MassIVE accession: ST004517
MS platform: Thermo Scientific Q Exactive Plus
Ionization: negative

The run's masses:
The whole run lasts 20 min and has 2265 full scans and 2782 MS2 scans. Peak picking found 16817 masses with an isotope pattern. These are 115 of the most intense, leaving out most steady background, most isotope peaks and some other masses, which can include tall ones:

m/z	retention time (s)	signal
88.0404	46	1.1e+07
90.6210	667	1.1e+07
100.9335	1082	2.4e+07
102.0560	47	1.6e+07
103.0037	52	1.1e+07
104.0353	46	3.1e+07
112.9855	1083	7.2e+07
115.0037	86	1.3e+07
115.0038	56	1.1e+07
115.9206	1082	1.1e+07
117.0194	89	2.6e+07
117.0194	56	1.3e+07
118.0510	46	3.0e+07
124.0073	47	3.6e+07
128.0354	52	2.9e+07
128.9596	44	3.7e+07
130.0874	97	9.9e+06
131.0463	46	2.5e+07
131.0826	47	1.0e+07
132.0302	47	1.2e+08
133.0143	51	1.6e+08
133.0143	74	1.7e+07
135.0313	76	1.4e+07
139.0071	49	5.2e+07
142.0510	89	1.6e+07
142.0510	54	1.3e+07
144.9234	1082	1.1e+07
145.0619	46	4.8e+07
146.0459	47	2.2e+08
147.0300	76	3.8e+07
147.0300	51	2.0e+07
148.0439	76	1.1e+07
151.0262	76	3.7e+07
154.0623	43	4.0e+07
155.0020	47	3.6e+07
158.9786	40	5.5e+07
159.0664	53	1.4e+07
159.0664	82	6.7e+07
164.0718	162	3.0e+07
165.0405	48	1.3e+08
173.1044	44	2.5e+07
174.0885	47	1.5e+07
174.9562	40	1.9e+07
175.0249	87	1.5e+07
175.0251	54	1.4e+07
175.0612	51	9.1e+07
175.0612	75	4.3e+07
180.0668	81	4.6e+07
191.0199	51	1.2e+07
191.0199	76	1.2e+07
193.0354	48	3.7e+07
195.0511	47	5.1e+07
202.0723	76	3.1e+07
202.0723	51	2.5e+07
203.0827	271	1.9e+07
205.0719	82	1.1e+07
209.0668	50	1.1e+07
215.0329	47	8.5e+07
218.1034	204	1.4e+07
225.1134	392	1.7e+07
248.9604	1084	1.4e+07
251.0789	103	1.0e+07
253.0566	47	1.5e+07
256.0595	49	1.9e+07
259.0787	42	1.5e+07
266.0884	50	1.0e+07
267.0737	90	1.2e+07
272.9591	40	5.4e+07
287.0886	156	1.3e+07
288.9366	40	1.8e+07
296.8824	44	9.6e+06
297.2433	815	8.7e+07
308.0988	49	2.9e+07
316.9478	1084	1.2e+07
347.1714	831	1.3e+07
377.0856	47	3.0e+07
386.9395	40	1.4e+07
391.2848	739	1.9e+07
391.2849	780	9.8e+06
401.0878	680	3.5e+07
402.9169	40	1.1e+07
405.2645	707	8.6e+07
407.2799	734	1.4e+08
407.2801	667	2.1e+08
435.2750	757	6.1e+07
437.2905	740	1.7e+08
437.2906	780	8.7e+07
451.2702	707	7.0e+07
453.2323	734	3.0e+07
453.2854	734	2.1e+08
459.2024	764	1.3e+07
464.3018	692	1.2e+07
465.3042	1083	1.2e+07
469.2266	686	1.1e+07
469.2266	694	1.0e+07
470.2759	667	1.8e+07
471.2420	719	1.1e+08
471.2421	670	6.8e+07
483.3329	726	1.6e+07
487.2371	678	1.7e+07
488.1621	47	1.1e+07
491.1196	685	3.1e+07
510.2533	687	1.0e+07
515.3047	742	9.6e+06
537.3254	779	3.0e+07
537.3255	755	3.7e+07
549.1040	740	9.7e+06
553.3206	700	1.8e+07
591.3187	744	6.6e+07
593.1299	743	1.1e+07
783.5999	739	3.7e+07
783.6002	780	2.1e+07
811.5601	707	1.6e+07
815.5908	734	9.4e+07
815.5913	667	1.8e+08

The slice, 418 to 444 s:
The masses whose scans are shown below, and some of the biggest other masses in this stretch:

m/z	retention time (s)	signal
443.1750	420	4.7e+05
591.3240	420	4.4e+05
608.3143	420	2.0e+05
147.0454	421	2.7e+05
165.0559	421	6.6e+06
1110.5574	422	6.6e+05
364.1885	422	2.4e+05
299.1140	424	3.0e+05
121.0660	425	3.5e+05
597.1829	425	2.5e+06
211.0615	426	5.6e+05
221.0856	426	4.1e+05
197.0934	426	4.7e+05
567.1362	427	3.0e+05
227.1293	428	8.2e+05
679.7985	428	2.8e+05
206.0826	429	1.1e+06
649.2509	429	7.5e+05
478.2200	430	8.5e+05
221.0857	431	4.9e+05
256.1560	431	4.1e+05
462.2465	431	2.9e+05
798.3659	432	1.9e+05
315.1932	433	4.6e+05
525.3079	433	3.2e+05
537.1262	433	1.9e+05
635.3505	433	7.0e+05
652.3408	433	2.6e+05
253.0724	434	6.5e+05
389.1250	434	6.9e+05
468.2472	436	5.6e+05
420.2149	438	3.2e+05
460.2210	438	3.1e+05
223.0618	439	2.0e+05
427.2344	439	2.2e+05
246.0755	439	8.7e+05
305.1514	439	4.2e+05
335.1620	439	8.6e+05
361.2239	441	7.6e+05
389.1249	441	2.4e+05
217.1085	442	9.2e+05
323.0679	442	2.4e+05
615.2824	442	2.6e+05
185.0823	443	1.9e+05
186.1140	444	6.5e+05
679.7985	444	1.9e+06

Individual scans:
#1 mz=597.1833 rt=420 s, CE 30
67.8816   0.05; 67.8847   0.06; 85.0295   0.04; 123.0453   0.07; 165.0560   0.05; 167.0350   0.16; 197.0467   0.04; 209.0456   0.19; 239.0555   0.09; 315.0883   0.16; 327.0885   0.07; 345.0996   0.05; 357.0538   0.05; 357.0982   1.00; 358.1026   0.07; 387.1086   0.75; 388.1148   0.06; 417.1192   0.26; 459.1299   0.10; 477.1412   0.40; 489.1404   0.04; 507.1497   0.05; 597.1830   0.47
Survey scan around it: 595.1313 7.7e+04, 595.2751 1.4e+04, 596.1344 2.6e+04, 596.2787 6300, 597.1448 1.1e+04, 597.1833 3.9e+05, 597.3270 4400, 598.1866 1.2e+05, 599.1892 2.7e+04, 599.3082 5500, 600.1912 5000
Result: Tentatively Phloretin + C-Hex, C-Hex, O=C(CCc1ccc(O)cc1)c1c(O)c(C2OC(CO)C(O)C(O)C2O)c(O)c(C2OC(CO)C(O)C(O)C2O)c1O (C27H34O15, [M-H]-).
Assigned peaks:
- 85.0295 C4H5O2-
- 123.0453 C7H7O2-
- 165.0560 C9H9O3-
- 167.0350 C8H7O4-
- 209.0456 C10H9O5-
- 239.0555 C11H11O6-
- 315.0883 C17H15O6-
- 357.0982 C19H17O7-
- 387.1086 C20H19O8-
- 417.1192 C21H21O9-
- 459.1299 C23H23O10-
- 477.1412 C23H25O11-
- 489.1404 C24H25O11-
- 507.1497 C24H27O12- loss of C3H6O3
- 597.1830 precursor
Possible structures for C27H34O15 [M-H]- (probability):
- Phloretin + C-Hex, C-Hex, O=C(CCc1ccc(O)cc1)c1c(O)c(C2OC(CO)C(O)C(O)C2O)c(O)c(C2OC(CO)C(O)C(O)C2O)c1O (52%)
- other (48%)

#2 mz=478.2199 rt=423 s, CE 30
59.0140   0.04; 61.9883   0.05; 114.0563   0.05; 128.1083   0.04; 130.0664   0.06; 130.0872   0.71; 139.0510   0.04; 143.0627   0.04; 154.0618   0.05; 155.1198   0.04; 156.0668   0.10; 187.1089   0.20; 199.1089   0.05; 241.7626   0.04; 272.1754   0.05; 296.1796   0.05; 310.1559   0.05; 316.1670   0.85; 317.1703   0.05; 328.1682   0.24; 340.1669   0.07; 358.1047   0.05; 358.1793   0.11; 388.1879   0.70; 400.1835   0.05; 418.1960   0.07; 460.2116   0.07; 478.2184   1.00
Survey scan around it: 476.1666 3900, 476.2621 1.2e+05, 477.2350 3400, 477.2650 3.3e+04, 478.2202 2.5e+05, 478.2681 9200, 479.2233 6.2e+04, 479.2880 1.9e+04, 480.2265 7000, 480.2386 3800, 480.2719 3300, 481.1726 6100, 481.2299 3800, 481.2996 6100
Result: Ion C23H32N3O8-, likely [M-H]- of C23H33N3O8; structure open. Likely class: Carboxylic acids and derivatives.
Assigned peaks:
- 59.0140 C2H3O2-
- 114.0563 C5H8NO2-
- 128.1083 C7H14NO-
- 130.0664 C9H8N-
- 130.0872 C6H12NO2-
- 139.0510 C6H7N2O2-
- 154.0618 C6H8N3O2-
- 155.1198 C8H15N2O-
- 156.0668 C7H10NO3-
- 187.1089 C8H15N2O3-
- 199.1089 C9H15N2O3-
- 310.1559 C18H20N3O2-
- 316.1670 C17H22N3O3-
- 328.1682 C20H24O4-•
- 340.1669 C19H22N3O3-
- 358.1793 C21H26O5-•
- 388.1879 C20H26N3O5- loss of C3H6O3
- 478.2184 precursor

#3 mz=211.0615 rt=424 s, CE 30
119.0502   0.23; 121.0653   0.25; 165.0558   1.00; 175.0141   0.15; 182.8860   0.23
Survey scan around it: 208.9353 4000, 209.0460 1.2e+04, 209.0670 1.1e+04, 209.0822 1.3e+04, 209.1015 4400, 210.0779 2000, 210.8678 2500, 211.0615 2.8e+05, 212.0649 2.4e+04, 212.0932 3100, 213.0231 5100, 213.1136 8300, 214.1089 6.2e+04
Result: Composition C10H11O5-; not identified further.
Assigned peaks:
- 119.0502 C8H7O- loss of C2H4O4
- 121.0653 C8H9O- loss of C2H2O4
- 165.0558 C9H9O3- loss of CH2O2

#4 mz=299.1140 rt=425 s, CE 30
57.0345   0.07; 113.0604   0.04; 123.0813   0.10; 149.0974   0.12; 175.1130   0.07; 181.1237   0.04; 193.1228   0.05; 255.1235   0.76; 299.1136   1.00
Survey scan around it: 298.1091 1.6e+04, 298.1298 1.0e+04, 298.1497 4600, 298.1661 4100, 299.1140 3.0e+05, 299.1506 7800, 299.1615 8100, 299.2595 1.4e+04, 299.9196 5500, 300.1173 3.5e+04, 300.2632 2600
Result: Ion C14H19O7-, likely [M-H]- of C14H20O7; structure open.
Assigned peaks:
- 57.0345 C3H5O-
- 113.0604 C6H9O2-
- 123.0813 C8H11O-
- 149.0974 C10H13O-
- 175.1130 C12H15O-
- 181.1237 C11H17O2-
- 193.1228 C12H17O2-
- 255.1235 C13H19O5- loss of CO2
- 299.1136 precursor

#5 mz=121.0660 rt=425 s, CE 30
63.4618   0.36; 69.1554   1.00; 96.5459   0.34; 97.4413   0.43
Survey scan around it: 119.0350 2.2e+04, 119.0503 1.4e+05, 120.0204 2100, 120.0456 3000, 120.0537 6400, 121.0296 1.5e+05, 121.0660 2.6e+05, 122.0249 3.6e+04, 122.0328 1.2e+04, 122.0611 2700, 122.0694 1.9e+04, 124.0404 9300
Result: Appears at about the same time as scan 3, whose fragments include this mass, so it may be a piece formed before the scan. Without that clue: Composition C8H9O-; not identified further. A better scan would help confirm this. Some main peaks are unassigned, so the spectrum may be mixed.

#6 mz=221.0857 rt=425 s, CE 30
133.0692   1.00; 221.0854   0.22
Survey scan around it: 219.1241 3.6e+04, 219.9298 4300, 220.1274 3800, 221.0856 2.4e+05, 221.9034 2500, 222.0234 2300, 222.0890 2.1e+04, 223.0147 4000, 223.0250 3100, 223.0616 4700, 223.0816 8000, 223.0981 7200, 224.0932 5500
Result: Tentative composition C9H17O4S-.
Assigned peaks:
- 133.0692 C6H13OS- loss of C3H4O3
- 221.0854 precursor

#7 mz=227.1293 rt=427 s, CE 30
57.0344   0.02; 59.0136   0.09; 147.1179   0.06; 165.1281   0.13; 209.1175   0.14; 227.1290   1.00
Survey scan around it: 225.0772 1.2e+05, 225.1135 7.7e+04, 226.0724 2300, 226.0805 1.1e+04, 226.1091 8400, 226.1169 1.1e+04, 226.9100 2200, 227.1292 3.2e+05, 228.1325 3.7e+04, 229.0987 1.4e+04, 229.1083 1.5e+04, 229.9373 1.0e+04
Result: A weak lead: FA 12:2;O2, C12H20O4, [M-H]-.
Assigned peaks:
- 57.0344 C3H5O-
- 59.0136 C2H3O2-
- 147.1179 C11H15- loss of CH4O4
- 165.1281 C11H17O- loss of CH2O3
- 209.1175 C12H17O3- loss of H2O
- 227.1290 precursor

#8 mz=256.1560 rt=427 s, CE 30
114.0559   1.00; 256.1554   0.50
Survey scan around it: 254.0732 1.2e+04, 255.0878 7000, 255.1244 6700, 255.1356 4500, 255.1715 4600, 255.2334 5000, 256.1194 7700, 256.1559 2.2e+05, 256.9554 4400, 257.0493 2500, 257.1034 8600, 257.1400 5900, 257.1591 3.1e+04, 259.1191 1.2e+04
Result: Ion C13H22NO4-, likely [M-H]- of C13H23NO4; structure open.
Assigned peaks:
- 114.0559 C5H8NO2-
- 256.1554 precursor
Possible structures for C13H23NO4 [M-H]- (probability):
- 1-(6-ethoxyhexanoyl)pyrrolidine-2-carboxylic acid, CCOCCCCCC(=O)N1CCCC1C(=O)O (5%)
- O=C(O)C1CCCN1C(=O)CCCCCCCO (in silico) (5%)
- other (90%)

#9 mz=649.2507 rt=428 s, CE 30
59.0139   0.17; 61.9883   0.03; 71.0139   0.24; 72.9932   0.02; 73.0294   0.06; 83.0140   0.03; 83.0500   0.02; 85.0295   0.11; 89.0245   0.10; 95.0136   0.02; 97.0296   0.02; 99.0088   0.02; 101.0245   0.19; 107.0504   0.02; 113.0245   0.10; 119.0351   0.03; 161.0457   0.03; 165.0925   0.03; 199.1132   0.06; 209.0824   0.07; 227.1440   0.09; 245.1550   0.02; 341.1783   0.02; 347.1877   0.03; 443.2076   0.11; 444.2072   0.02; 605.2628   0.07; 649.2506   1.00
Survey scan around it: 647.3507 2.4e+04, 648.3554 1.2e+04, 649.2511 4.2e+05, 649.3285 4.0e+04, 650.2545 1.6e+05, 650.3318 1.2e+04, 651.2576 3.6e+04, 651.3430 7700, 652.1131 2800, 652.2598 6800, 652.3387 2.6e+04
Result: Composition C32H41O14-; not identified further.
Assigned peaks:
- 59.0139 C2H3O2-
- 71.0139 C3H3O2-
- 72.9932 C2HO3-
- 73.0294 C3H5O2-
- 83.0140 C4H3O2-
- 83.0500 C5H7O-
- 85.0295 C4H5O2-
- 89.0245 C3H5O3-
- 95.0136 C5H3O2-
- 97.0296 C5H5O2-
- 99.0088 C4H3O3-
- 101.0245 C4H5O3-
- 107.0504 C7H7O-
- 113.0245 C5H5O3-
- 119.0351 C4H7O4-
- 161.0457 C6H9O5-
- 165.0925 C10H13O2-
- 199.1132 C14H15O-
- 209.0824 C11H13O4-
- 227.1440 C16H19O-
- 245.1550 C16H21O2-
- 443.2076 C25H31O7-
- 649.2506 precursor

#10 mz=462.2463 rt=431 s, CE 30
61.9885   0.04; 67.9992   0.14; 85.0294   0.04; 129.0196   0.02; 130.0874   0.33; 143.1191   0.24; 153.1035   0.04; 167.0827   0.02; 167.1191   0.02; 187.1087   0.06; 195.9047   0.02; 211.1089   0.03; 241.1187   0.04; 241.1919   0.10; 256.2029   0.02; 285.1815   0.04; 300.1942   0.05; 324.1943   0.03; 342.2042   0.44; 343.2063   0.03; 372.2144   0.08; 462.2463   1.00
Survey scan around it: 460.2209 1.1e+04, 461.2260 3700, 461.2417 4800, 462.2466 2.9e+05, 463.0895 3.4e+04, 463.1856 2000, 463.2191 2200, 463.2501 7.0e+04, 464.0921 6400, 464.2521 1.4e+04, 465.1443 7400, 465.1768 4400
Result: Formula candidates: C20H36N3O9-, score 0.60. If right, neutral C20H37N3O9, [M-H]-. Under C20H36N3O9-: fragment formulas: 372.2144 C17H30N3O6-, 342.2042 C16H28N3O5-, 285.1815 C14H25N2O4-, 256.2029 C13H26N3O2-, 241.1919 C13H25N2O2-, 241.1187 C11H17N2O4-, 211.1089 C10H15N2O3-, 187.1087 C8H15N2O3-, 167.1191 C9H15N2O-, 167.0827 C8H11N2O2-, 153.1035 C8H13N2O-, 143.1191 C7H15N2O-, 130.0874 C6H12NO2-, 129.0196 C5H5O4-, 85.0294 C4H5O2-.

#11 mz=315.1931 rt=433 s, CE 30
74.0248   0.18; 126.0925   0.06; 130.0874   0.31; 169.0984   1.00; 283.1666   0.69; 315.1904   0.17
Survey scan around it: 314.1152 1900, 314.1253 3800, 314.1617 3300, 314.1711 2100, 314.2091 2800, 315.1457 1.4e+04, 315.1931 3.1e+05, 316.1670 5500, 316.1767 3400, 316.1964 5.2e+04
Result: Ion C15H27N2O5-, likely [M-H]- of C15H28N2O5; structure open.
Assigned peaks:
- 74.0248 C2H4NO2-
- 126.0925 C7H12NO-
- 130.0874 C6H12NO2-
- 169.0984 C8H13N2O2-
- 283.1666 C14H23N2O4- loss of CH4O
- 315.1904 precursor

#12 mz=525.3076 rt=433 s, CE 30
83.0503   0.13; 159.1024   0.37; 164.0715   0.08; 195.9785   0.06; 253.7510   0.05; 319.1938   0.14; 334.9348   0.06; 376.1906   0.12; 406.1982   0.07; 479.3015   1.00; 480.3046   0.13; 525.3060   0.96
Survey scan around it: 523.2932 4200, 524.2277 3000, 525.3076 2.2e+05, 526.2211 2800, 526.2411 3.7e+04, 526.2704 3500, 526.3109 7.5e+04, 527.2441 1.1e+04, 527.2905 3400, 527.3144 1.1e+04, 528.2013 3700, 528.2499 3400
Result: Composition C28H45O9-; not identified further. Likely class: Steroids and steroid derivatives.
Assigned peaks:
- 83.0503 C5H7O-
- 159.1024 C8H15O3-
- 479.3015 C27H43O7- loss of CH2O2
- 525.3060 precursor

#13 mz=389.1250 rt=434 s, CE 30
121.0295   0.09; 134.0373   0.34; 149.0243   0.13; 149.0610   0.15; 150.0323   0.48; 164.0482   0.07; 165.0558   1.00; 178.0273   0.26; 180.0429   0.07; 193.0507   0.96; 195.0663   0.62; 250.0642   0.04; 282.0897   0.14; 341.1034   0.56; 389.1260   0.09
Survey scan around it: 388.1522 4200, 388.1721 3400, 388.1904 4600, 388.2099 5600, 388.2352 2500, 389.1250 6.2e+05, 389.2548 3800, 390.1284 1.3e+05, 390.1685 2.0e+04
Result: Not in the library, but it fragments like 3-methoxy-4-[2-methoxy-4-(1,2,3-trihydroxypropyl)phenoxy]benzoic acid (COc1cc(C(=O)O)ccc1Oc1ccc(C(O)C(O)CO)cc1OC) offset by +26.0157 = +C2H2. So [M-H]- of C20H22O8. Probably C2H2 more (two carbons and a double bond); the site is not known.
Assigned peaks:
- 121.0295 C7H5O2-
- 134.0373 C8H6O2-•
- 149.0243 C8H5O3-
- 149.0610 C9H9O2-
- 150.0323 C8H6O3-•
- 165.0558 C9H9O3-
- 178.0273 C9H6O4-•
- 193.0507 C10H9O4-
- 195.0663 C10H11O4-
- 282.0897 C17H14O4-•
- 341.1034 C19H17O6- loss of CH4O2
- 389.1260 precursor

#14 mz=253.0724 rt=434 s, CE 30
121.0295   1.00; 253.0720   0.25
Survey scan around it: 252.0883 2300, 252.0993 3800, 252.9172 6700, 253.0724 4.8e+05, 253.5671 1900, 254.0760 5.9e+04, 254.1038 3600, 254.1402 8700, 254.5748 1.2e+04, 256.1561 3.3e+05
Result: Tentative composition C12H13O6-.
Assigned peaks:
- 121.0295 C7H5O2-
- 253.0720 precursor
Possible structures for C12H14O6 [M-H]- (probability):
- 4-[2-(2-hydroxyethoxy)ethoxycarbonyl]benzoic acid, O=C(O)c1ccc(C(=O)OCCOCCO)cc1 (18%)
- 4-(2,4-dihydroxybutoxycarbonyl)benzoic acid, O=C(O)c1ccc(C(=O)OCC(O)CCO)cc1 (3%)
- other (79%)

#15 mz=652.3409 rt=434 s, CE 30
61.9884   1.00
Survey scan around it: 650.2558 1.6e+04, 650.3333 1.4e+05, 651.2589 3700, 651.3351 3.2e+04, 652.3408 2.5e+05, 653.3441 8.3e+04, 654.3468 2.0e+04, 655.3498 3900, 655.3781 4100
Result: Formula candidates: C26H54NO17-, score 0.35.

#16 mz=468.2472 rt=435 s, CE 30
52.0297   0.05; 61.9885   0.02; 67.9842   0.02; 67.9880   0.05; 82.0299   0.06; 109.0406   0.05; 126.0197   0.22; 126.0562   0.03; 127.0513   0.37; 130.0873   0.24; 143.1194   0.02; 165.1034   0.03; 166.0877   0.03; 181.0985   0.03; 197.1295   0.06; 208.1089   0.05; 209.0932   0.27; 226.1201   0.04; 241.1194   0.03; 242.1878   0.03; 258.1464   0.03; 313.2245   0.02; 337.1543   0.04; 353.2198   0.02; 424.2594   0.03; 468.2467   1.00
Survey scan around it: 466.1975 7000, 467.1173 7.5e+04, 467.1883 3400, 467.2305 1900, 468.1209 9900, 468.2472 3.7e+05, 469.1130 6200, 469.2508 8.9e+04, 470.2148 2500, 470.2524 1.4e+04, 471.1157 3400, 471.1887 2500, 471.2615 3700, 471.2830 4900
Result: Ion C21H34N5O7-, likely [M-H]- of C21H35N5O7; structure open.
Assigned peaks:
- 82.0299 C4H4NO-
- 109.0406 C5H5N2O-
- 126.0197 C5H4NO3-
- 126.0562 C6H8NO2-
- 127.0513 C5H7N2O2-
- 130.0873 C6H12NO2-
- 143.1194 C7H15N2O-
- 165.1034 C9H13N2O-
- 166.0877 C9H12NO2-
- 181.0985 C9H13N2O2-
- 197.1295 C10H17N2O2-
- 208.1089 C10H14N3O2-
- 209.0932 C10H13N2O3-
- 226.1201 C10H16N3O3-
- 241.1194 C11H17N2O4-
- 242.1878 C12H24N3O2-
- 258.1464 C11H20N3O4-
- 313.2245 C15H29N4O3-
- 337.1543 C18H19N5O2-•
- 353.2198 C17H29N4O4-
- 468.2467 precursor

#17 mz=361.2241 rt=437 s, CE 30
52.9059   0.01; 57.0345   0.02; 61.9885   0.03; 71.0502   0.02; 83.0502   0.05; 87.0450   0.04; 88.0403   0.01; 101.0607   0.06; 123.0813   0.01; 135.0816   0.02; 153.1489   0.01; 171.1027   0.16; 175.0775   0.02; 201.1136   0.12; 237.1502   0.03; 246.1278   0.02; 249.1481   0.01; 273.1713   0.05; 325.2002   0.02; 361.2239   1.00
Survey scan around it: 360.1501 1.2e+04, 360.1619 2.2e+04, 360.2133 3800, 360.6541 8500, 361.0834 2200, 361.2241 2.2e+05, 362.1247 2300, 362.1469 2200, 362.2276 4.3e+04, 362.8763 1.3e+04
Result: Composition C18H33O7-; not identified further.
Assigned peaks:
- 57.0345 C3H5O-
- 71.0502 C4H7O-
- 83.0502 C5H7O-
- 87.0450 C4H7O2-
- 101.0607 C5H9O2-
- 123.0813 C8H11O-
- 135.0816 C9H11O-
- 171.1027 C9H15O3-
- 201.1136 C10H17O4-
- 273.1713 C14H25O5- loss of C4H8O2
- 361.2239 precursor

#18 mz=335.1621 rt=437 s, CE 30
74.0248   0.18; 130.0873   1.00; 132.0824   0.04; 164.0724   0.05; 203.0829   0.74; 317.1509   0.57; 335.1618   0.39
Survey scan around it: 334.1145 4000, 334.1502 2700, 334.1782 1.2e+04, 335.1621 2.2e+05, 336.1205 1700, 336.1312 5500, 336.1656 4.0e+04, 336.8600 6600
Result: Ion C17H23N2O5-, likely [M-H]- of C17H24N2O5; structure open. Likely class: Carboxylic acids and derivatives.
Assigned peaks:
- 74.0248 C2H4NO2-
- 130.0873 C6H12NO2-
- 132.0824 C9H10N-
- 164.0724 C9H10NO2-
- 203.0829 C11H11N2O2-
- 317.1509 C17H21N2O4- loss of H2O
- 335.1618 precursor
Possible structures for C17H24N2O5 [M-H]- (probability):
- CC(C)CC(NC(=O)C(Cc1ccccc1)NCC(=O)O)C(=O)O (24%)
- other (76%)

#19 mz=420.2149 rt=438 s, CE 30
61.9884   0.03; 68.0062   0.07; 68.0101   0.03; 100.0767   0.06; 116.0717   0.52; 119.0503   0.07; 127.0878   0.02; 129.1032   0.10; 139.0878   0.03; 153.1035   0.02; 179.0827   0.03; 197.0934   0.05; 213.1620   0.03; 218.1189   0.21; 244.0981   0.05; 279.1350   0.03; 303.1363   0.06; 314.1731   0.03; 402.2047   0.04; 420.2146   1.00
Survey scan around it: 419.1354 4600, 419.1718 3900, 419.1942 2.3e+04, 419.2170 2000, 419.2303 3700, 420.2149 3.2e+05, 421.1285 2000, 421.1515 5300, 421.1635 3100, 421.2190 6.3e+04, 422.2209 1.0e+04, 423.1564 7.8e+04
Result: Tentative composition C21H30N3O6-.
Assigned peaks:
- 100.0767 C5H10NO-
- 116.0717 C5H10NO2-
- 119.0503 C8H7O-
- 127.0878 C6H11N2O-
- 129.1032 C6H13N2O-
- 139.0878 C7H11N2O-
- 153.1035 C8H13N2O-
- 179.0827 C9H11N2O2-
- 197.0934 C9H13N2O3-
- 218.1189 C13H16NO2-
- 244.0981 C14H14NO3-
- 279.1350 C14H19N2O4-
- 402.2047 C21H28N3O5- loss of H2O
- 420.2146 precursor

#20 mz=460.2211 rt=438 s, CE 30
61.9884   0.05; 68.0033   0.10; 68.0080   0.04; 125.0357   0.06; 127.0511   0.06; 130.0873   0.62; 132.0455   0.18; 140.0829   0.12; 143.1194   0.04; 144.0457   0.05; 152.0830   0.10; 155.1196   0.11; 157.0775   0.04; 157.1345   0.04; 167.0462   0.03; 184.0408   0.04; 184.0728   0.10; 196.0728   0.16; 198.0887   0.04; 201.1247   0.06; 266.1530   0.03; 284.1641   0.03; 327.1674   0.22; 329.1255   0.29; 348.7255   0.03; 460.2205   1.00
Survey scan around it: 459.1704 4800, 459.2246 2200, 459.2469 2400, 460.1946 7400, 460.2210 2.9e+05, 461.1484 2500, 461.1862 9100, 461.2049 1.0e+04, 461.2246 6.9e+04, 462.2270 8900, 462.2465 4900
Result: Tentative composition C22H30N5O6-.
Assigned peaks:
- 125.0357 C5H5N2O2-
- 127.0511 C5H7N2O2-
- 130.0873 C6H12NO2-
- 132.0455 C8H6NO-
- 140.0829 C6H10N3O-
- 143.1194 C7H15N2O-
- 144.0457 C9H6NO-
- 152.0830 C7H10N3O-
- 155.1196 C8H15N2O-
- 157.0775 C10H9N2-
- 157.1345 C8H17N2O-
- 167.0462 C7H7N2O3-
- 184.0408 C11H6NO2-
- 184.0728 C7H10N3O3-
- 196.0728 C8H10N3O3-
- 198.0887 C8H12N3O3-
- 201.1247 C9H17N2O3-
- 327.1674 C14H23N4O5-
- 329.1255 C16H17N4O4-
- 460.2205 precursor

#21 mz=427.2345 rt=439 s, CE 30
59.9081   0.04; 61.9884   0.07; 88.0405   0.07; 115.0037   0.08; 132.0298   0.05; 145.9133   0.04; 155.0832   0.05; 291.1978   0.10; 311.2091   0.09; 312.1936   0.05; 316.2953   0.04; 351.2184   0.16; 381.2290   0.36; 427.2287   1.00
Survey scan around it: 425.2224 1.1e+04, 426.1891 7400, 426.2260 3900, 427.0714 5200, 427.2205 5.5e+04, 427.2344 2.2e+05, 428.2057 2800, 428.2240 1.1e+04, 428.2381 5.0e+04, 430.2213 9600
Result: Formula candidates: C23H31N4O4-, score 0.16. Losses from the precursor: CH2O2 to 381.2290.

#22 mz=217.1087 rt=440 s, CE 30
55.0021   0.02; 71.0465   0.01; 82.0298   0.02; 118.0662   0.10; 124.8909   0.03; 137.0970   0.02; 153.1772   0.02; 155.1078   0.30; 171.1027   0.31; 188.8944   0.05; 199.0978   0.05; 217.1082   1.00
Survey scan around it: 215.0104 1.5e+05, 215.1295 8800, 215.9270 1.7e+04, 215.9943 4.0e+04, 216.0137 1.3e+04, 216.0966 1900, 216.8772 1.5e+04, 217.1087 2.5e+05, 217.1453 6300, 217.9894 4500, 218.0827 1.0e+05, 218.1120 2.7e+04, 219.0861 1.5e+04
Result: Composition C10H17O5-; not identified further.
Assigned peaks:
- 137.0970 C9H13O- loss of CH4O4
- 155.1078 C9H15O2- loss of CH2O3
- 171.1027 C9H15O3- loss of CH2O2
- 199.0978 C10H15O4- loss of H2O
- 217.1082 precursor

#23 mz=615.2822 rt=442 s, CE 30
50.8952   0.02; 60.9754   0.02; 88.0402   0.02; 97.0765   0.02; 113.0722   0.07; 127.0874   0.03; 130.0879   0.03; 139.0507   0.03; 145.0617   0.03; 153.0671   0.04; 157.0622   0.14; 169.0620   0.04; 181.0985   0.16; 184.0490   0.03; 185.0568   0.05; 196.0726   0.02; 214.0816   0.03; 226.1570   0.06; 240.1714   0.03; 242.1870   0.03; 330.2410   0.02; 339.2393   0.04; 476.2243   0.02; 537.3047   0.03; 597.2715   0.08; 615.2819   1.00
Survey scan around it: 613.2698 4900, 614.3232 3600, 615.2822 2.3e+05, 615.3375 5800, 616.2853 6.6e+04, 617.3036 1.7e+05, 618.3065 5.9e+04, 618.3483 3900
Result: Formula candidates: C34H39N4O7-, score 0.32; C32H41F2N4O4S-, score 0.16. Losses from the precursor: H2O to 597.2715.

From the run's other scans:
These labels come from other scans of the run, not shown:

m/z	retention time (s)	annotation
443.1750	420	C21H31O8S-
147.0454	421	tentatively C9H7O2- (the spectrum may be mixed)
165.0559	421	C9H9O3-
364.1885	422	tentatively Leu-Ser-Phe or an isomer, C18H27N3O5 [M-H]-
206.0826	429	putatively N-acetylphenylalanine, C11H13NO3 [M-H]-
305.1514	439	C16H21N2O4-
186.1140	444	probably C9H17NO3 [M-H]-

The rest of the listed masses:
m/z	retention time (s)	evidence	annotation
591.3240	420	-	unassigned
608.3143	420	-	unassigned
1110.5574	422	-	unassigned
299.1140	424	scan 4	probably C14H20O7 [M-H]-
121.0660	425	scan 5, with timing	C8H9O-, probably an in-source fragment of the molecule that gives 211.0615 (C10H11O5-)
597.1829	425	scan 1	tentatively Phloretin + C-Hex, C-Hex, C27H34O15 [M-H]-
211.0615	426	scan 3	C10H11O5-
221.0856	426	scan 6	tentatively C9H17O4S-
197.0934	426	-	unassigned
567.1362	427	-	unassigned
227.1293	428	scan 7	tentatively FA 12:2;O2, C12H20O4 [M-H]-
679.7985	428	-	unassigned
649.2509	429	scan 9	C32H41O14-
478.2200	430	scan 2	probably C23H33N3O8 [M-H]-
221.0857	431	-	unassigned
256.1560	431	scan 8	probably C13H23NO4 [M-H]-
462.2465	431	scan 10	unassigned
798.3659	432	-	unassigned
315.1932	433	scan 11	probably C15H28N2O5 [M-H]-
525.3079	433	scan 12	C28H45O9-
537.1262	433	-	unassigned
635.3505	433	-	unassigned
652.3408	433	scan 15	unassigned
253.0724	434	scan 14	tentatively C12H13O6-
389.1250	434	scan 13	probably C20H22O8 [M-H]-
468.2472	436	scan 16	probably C21H35N5O7 [M-H]-
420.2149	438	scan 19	tentatively C21H30N3O6-
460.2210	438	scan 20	tentatively C22H30N5O6-
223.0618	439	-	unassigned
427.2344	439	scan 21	unassigned
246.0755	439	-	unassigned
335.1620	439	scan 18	probably C17H24N2O5 [M-H]-
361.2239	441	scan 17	C18H33O7-
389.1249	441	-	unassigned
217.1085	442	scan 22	C10H17O5-
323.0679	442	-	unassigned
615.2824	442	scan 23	unassigned
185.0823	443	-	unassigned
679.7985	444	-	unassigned